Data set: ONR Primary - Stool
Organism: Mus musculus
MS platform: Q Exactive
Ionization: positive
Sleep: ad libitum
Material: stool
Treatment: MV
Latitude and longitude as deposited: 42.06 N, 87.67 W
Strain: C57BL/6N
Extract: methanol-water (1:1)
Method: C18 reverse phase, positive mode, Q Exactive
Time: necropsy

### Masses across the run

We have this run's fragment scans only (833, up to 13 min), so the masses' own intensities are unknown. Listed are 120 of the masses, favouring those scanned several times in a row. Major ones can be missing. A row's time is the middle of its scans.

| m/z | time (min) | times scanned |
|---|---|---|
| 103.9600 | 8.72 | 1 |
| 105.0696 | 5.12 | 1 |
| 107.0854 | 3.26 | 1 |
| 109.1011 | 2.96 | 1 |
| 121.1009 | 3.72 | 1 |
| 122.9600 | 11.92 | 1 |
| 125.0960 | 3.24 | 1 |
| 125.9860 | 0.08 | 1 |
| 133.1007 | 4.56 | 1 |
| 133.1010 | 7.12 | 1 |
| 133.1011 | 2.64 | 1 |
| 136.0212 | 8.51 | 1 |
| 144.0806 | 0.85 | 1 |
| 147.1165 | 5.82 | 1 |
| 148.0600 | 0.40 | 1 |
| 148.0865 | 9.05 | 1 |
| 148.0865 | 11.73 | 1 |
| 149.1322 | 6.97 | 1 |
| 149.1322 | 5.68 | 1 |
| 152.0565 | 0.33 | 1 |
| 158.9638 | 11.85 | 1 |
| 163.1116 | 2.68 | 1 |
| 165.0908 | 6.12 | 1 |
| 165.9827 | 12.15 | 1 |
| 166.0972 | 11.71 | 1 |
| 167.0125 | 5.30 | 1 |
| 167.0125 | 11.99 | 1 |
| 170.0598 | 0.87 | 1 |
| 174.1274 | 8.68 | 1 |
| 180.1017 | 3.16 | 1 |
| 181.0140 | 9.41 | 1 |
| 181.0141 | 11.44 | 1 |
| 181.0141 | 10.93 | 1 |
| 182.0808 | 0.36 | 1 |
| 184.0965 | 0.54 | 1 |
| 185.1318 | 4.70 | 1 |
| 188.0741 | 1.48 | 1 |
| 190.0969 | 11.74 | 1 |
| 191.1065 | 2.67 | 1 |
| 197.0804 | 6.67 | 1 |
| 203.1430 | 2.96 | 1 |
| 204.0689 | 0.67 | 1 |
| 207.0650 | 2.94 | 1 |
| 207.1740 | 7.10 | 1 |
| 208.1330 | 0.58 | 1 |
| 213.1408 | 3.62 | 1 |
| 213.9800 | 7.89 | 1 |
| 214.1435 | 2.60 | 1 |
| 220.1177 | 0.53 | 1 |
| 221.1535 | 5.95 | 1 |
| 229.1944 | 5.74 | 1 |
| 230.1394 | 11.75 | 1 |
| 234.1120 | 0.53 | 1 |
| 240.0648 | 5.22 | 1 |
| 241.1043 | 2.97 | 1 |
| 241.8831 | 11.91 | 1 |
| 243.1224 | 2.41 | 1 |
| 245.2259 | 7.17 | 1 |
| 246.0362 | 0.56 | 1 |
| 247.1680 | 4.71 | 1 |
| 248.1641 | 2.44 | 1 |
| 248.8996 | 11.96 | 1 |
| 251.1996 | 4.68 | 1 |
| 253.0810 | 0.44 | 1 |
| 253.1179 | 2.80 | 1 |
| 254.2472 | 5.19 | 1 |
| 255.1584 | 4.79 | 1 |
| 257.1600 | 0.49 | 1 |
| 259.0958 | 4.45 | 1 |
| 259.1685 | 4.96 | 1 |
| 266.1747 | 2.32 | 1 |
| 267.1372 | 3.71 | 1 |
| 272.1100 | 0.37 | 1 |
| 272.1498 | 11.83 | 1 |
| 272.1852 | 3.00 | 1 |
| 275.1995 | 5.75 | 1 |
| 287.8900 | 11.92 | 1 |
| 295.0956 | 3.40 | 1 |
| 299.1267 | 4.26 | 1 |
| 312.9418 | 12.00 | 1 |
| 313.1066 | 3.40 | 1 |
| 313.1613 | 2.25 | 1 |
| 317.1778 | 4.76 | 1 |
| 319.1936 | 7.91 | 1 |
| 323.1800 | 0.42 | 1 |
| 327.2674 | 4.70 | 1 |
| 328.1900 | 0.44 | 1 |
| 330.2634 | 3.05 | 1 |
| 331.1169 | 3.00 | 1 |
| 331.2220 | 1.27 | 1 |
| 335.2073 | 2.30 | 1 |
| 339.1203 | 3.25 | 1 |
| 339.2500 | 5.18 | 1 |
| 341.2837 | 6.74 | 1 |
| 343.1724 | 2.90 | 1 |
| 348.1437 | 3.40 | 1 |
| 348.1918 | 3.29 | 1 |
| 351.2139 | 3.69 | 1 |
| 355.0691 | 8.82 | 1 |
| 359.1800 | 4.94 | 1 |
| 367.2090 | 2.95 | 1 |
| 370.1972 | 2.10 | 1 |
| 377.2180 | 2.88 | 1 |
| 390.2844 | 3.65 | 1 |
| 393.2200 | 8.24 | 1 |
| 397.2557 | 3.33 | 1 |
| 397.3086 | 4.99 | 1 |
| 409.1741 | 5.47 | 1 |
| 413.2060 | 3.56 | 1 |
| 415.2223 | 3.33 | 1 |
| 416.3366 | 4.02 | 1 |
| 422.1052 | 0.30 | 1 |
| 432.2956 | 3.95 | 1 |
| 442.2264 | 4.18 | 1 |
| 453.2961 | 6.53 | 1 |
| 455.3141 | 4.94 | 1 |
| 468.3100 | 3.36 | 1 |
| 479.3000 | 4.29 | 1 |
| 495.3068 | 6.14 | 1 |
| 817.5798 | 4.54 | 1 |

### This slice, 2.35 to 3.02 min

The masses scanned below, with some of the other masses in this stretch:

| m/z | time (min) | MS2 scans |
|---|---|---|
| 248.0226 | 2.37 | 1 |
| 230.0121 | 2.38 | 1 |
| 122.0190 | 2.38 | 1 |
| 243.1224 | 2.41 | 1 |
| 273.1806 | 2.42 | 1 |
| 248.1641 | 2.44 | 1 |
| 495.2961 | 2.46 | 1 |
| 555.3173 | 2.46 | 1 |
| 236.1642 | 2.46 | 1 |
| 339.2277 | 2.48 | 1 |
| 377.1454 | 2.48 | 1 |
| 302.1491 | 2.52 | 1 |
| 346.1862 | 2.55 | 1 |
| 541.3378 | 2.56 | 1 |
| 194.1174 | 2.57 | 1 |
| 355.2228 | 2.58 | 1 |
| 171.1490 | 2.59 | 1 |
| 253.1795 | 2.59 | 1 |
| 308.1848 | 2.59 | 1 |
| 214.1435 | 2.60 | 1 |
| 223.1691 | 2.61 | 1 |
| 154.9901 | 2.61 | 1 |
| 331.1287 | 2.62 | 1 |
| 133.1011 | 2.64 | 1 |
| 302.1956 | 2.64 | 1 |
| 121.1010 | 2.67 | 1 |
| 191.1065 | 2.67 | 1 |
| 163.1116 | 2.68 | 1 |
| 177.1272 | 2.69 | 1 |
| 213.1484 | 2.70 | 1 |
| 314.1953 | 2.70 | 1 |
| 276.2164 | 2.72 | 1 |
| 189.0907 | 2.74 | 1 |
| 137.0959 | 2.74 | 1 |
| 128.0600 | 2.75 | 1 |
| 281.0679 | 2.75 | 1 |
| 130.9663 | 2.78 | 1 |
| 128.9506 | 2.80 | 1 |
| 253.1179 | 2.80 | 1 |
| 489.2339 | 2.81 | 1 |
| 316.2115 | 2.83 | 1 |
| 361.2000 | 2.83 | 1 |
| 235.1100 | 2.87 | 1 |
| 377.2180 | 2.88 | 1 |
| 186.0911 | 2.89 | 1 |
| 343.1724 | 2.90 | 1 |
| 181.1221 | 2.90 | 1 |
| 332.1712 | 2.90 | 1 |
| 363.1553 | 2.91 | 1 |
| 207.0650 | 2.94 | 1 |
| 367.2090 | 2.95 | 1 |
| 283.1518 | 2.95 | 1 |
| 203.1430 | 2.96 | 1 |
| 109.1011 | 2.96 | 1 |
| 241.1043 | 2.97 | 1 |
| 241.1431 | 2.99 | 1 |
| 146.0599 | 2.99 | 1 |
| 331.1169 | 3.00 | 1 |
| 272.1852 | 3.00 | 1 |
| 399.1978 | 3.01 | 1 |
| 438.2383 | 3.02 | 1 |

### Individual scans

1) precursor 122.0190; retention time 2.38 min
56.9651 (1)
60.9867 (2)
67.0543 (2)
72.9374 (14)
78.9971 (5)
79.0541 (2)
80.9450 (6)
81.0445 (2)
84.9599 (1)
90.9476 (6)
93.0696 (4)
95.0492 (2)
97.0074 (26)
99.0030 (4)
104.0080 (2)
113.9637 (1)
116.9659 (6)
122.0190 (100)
Likely inorganic or metal-containing ion. A better scan would help confirm this. (p = 0.78)

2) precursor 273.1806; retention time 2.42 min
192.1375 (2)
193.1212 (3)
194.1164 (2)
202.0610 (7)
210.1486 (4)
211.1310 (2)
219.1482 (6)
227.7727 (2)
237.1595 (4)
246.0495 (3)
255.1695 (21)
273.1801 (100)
Likely formula C13H24N2O4 ([M+H]+, ion C13H25N2O4+). (p = 0.85).
Peak assignments:
  192.1375: C12H18NO+
  193.1212: C12H17O2+
  194.1164: C11H16NO2+
  210.1486: C12H20NO2+ (CH5NO2 lost)
  219.1482: C13H19N2O+ (3 H2O lost)
  237.1595: C13H21N2O2+ (2 H2O lost)
  255.1695: C13H23N2O3+ (H2O lost)
  273.1801: C13H25N2O4+ precursor

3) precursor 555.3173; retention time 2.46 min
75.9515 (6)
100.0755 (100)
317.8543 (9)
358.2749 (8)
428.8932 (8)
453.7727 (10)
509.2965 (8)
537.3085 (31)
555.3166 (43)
Ion formula probably C30H43N4O6+. A better scan would help confirm this. (p = 0.69).
Peak assignments:
  100.0755: C5H10NO+
  358.2749: C23H36NO2+
  537.3085: C30H41N4O5+ (H2O lost)
  555.3166: C30H43N4O6+ precursor

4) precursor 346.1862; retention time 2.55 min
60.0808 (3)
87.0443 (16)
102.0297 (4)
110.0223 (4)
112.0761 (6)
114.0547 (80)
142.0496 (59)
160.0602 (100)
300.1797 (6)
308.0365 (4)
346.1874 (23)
Low-mass fragments fit 142.0496 C6H8NO3+, 114.0547 C5H8NO2+, 112.0761 C6H10NO+, 87.0443 C4H7O2+. No formula scored well. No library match.

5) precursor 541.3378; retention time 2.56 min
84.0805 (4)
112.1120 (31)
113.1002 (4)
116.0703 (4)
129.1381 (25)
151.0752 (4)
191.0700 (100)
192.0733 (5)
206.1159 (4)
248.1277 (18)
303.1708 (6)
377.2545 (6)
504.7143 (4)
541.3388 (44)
Likely formula C30H44N4O5 ([M+H]+, ion C30H45N4O5+). (p = 0.88).
Peak assignments:
  84.0805: C5H10N+
  112.1120: C7H14N+
  116.0703: C5H10NO2+
  129.1381: C7H17N2+
  191.0700: C11H11O3+
  248.1277: C14H18NO3+
  303.1708: C17H23N2O3+
  377.2545: C20H33N4O3+
  541.3388: C30H45N4O5+ precursor

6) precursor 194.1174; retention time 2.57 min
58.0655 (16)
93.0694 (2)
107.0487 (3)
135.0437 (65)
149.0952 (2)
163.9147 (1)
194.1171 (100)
Likely formula C11H16NO2 ([M]+, ion C11H16NO2+). (p = 0.88).
Peak assignments:
  58.0655: C3H8N+
  135.0437: C8H7O2+ (C3H9N lost)
  194.1171: C11H16NO2+ precursor
Structure candidates for C11H16NO2 [M]+, most likely first:
  (4-carboxyphenyl)methyl-trimethylazanium, C[N+](C)(C)Cc1ccc(C(=O)O)cc1 (0.50)
  (3-carboxyphenyl)methyl-trimethylazanium, C[N+](C)(C)Cc1cccc(C(=O)O)c1 (0.06)
  not listed (0.44)

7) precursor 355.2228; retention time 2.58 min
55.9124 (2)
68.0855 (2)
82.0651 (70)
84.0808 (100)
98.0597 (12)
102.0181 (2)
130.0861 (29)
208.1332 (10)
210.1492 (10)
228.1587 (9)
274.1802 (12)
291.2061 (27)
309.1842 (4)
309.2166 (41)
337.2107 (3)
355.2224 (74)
Ion formula probably C18H31N2O5+. A better scan would help confirm this. (p = 0.79).
Peak assignments:
  82.0651: C5H8N+
  84.0808: C5H10N+
  98.0597: C5H8NO+
  130.0861: C6H12NO2+
  208.1332: C12H18NO2+
  210.1492: C12H20NO2+
  228.1587: C12H22NO3+
  274.1802: C17H24NO2+
  291.2061: C17H27N2O2+ (CH2O2 + H2O lost)
  309.2166: C17H29N2O3+ (CH2O2 lost)
  355.2224: C18H31N2O5+ precursor

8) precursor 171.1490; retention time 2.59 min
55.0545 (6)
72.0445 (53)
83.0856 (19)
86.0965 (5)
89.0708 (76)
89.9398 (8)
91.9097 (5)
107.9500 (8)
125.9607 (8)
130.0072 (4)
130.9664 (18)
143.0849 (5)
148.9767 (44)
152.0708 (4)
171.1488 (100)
Likely formula C9H18N2O ([M+H]+, ion C9H19N2O+). (p = 0.88).
Peak assignments:
  55.0545: C4H7+
  72.0445: C3H6NO+ (C6H13N lost)
  83.0856: C6H11+ (C3H8N2O lost)
  86.0965: C5H12N+ (C4H7NO lost)
  89.0708: C3H9N2O+ (C6H10 lost)
  171.1488: C9H19N2O+ precursor
Structure candidates for C9H18N2O [M+H]+, most likely first:
  3-Cyclohexyl-1,1-dimethylurea, CN(C)C(=O)NC1CCCCC1 (0.25)
  not listed (0.75)

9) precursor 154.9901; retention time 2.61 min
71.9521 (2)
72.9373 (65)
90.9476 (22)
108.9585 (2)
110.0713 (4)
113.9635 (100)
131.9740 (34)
Likely inorganic or metal-containing ion. (p = 0.80)

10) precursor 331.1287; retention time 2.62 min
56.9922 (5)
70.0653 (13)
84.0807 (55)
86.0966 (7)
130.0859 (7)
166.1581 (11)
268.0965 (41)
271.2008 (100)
Ion formula probably C17H19N2O5+. This ion alone may not settle the call.

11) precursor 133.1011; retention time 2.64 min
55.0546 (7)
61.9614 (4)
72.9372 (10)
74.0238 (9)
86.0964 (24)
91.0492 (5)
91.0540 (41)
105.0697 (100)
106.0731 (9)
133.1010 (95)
Precursor loses C2H4 to 105.0697, C3H6 to 91.0540. Low-mass fragments fit 105.0697 C8H9+, 91.0540 C7H7+, 55.0546 C4H7+. No formula scored well. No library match.

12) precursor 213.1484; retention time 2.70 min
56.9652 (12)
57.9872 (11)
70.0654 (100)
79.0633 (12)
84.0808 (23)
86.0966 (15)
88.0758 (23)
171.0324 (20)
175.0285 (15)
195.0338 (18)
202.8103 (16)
No formula scored well. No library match.

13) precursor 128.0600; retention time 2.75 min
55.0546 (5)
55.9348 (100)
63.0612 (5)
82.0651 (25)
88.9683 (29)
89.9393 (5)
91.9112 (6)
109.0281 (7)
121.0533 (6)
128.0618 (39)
Low-mass fragments fit 82.0651 C5H8N+, 55.0546 C4H7+. No formula scored well. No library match.

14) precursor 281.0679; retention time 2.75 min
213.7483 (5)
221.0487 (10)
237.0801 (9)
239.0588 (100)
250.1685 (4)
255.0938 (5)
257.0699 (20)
Candidate ion formulas, none certain: C9H20ClNaO4P+ 0.53. If right, neutral C9H20ClO4P, [M+Na]+. Assuming C9H20ClNaO4P+: peaks explained: 257.0699 C9H19ClO4P+, 239.0588 C9H17ClO3P+. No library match.

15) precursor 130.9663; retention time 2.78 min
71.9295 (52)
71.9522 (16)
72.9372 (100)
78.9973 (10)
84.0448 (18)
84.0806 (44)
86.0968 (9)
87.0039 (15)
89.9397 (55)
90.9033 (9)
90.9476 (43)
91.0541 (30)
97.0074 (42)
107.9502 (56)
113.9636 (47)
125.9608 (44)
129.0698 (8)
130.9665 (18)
Reads as iron adduct ion (FeC2H5NO2+). (p = 0.97)

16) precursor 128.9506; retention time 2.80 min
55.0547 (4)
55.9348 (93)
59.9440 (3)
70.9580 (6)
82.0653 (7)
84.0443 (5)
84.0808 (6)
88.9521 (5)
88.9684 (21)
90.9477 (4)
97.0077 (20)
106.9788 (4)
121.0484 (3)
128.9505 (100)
Likely inorganic or metal-containing ion. (p = 0.80)

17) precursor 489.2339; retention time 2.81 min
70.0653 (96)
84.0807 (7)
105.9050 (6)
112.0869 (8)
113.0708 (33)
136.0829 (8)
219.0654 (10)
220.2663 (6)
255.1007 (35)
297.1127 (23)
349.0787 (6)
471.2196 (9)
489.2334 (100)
Low-mass fragments fit 113.0708 C5H9N2O+, 112.0869 C5H10N3+, 84.0807 C5H10N+, 70.0653 C4H8N+. Candidate ion formulas, none certain: C24H33N4O7+ 0.14. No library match.

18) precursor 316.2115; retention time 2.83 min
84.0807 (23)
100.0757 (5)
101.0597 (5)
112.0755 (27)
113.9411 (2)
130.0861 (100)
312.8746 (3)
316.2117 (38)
Likely formula C16H29NO5 ([M+H]+, ion C16H30NO5+). (p = 0.73).
Peak assignments:
  84.0807: C5H10N+
  100.0757: C5H10NO+
  101.0597: C5H9O2+
  112.0755: C6H10NO+
  130.0861: C6H12NO2+
  316.2117: C16H30NO5+ precursor

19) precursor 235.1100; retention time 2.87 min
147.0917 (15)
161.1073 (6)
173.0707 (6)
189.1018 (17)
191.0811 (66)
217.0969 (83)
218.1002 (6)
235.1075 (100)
Likely formula C12H14N2O3 ([M+H]+, ion C12H15N2O3+). (p = 0.86).
Peak assignments:
  147.0917: C9H11N2+ (C3H4O3 lost)
  161.1073: C10H13N2+ (C2H2O3 lost)
  173.0707: C10H9N2O+ (C2H6O2 lost)
  189.1018: C11H13N2O+ (CH2O2 lost)
  191.0811: C10H11N2O2+ (C2H4O lost)
  217.0969: C12H13N2O2+ (H2O lost)
  235.1075: C12H15N2O3+ precursor

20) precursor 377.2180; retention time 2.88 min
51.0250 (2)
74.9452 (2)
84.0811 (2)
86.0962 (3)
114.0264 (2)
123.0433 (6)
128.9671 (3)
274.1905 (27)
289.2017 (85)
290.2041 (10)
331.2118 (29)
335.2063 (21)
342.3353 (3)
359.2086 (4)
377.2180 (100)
Precursor loses CH2O2 to 331.2118. Candidate ion formulas, none certain: C19H29N4O4+ 0.55. If right, neutral C19H28N4O4, [M+H]+. Assuming C19H29N4O4+: peaks explained: 359.2086 C19H27N4O3+, 335.2063 C17H27N4O3+, 331.2118 C18H27N4O2+, 289.2017 C16H25N4O+, 274.1905 C16H24N3O+, 123.0433 C7H7O2+. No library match.

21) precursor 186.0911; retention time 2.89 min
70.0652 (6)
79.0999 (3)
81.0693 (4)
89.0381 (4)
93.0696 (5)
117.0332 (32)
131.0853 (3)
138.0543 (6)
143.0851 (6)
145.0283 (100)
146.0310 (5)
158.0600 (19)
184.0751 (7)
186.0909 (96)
Composition C12H12NO+; not identified further. A better scan would help confirm this.

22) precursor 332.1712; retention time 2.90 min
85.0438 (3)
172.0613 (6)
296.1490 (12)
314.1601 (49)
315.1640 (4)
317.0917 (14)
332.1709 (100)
Precursor loses H2O to 314.1601. Candidate ion formulas, none certain: C15H26NO7+ 0.35. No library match.

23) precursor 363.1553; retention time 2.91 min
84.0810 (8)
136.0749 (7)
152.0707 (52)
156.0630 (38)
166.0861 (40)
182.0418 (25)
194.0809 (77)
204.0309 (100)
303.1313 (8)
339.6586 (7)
Ion formula probably C18H23N2O6+. (p = 0.50).
Peak assignments:
  84.0810: C5H10N+
  136.0749: C8H10NO+
  152.0707: C8H10NO2+
  166.0861: C9H12NO2+
  194.0809: C10H12NO3+

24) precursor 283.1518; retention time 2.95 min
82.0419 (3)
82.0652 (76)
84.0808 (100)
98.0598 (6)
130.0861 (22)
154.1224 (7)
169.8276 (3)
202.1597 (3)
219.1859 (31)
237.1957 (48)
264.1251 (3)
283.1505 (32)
Low-mass fragments fit 154.1224 C9H16NO+, 130.0861 C6H12NO2+, 98.0598 C5H8NO+, 84.0808 C5H10N+, 82.0652 C5H8N+. No formula scored well. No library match.

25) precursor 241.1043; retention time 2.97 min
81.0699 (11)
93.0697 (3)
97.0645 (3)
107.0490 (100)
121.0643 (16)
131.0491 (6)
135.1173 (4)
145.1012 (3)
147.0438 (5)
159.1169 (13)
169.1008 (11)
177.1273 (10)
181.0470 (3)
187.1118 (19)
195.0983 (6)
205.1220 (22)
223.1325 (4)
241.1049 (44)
Ion formula probably C10H18NaO5+. This ion alone may not settle the call. (p = 0.72).
Peak assignments:
  81.0699: C6H9+
  107.0490: C7H7O+
  121.0643: C8H9O+
  131.0491: C9H7O+
  195.0983: C9H16NaO3+ (CH2O2 lost)
  241.1049: C10H18NaO5+ precursor

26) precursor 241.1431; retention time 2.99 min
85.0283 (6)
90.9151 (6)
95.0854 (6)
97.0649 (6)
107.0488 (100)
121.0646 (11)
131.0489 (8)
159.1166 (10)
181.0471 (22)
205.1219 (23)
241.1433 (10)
Ion formula probably C13H21O4+. (p = 0.70).
Peak assignments:
  85.0283: C4H5O2+
  95.0854: C7H11+
  97.0649: C6H9O+
  107.0488: C7H7O+
  121.0646: C8H9O+
  131.0489: C9H7O+
  159.1166: C12H15+
  205.1219: C13H17O2+ (2 H2O lost)
  241.1433: C13H21O4+ precursor

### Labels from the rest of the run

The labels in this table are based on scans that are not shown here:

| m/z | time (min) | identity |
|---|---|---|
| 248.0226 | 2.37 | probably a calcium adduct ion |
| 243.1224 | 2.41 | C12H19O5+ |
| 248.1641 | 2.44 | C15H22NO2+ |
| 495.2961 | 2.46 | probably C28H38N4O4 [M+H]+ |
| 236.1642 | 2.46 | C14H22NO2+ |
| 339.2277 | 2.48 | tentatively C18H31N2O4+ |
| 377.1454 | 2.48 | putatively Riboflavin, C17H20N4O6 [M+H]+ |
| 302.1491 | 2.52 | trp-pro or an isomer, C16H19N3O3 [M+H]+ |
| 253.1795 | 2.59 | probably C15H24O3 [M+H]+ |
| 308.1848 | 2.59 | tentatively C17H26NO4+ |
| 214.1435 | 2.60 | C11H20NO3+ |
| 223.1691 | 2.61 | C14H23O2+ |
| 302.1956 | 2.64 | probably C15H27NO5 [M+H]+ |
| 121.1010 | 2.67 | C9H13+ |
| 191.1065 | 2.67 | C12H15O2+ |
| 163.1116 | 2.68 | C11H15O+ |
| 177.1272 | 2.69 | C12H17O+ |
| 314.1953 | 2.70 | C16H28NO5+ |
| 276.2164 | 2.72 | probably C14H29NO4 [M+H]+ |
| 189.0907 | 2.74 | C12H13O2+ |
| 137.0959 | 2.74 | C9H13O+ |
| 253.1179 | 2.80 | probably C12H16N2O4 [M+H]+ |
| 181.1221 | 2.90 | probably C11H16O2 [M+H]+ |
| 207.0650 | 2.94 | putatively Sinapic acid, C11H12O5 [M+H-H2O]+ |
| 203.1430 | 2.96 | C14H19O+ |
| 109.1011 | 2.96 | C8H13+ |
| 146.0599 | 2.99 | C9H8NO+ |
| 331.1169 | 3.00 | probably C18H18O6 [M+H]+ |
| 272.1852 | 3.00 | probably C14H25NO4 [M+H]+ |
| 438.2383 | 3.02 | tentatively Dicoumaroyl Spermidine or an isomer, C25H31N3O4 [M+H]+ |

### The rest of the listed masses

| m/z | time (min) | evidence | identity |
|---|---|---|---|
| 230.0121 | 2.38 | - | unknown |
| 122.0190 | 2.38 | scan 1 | probably an inorganic or metal-containing ion |
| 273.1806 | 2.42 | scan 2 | probably C13H24N2O4 [M+H]+ |
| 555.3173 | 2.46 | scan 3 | tentatively C30H43N4O6+ |
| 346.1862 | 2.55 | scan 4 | unknown |
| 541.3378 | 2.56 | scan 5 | probably C30H44N4O5 [M+H]+ |
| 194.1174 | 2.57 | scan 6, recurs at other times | probably C11H16NO2 [M]+ (perhaps background, or a peak's tail) |
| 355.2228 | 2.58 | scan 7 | tentatively C18H31N2O5+ |
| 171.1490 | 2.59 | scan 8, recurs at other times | probably C9H18N2O [M+H]+ (perhaps background, or a peak's tail) |
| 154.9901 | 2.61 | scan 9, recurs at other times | probably an inorganic or metal-containing ion (perhaps background, or a peak's tail) |
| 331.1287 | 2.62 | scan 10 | tentatively C17H19N2O5+ |
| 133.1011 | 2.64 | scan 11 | unknown |
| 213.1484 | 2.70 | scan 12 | unknown |
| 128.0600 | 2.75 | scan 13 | unknown |
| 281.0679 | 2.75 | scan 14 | unknown |
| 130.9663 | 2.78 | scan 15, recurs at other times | probably an iron adduct ion (perhaps background, or a peak's tail) |
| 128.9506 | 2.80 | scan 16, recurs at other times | probably an inorganic or metal-containing ion (perhaps background, or a peak's tail) |
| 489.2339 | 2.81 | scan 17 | unknown |
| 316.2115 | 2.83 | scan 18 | probably C16H29NO5 [M+H]+ |
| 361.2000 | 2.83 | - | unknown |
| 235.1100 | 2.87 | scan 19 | probably C12H14N2O3 [M+H]+ |
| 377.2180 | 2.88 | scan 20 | unknown |
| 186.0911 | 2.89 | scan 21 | probably C12H12NO+ |
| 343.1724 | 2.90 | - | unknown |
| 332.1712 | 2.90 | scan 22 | unknown |
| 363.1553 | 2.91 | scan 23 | tentatively C18H23N2O6+ |
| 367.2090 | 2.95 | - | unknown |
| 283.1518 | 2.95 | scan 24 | unknown |
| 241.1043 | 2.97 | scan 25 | tentatively C10H18NaO5+ |
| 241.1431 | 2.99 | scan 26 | tentatively C13H21O4+ |
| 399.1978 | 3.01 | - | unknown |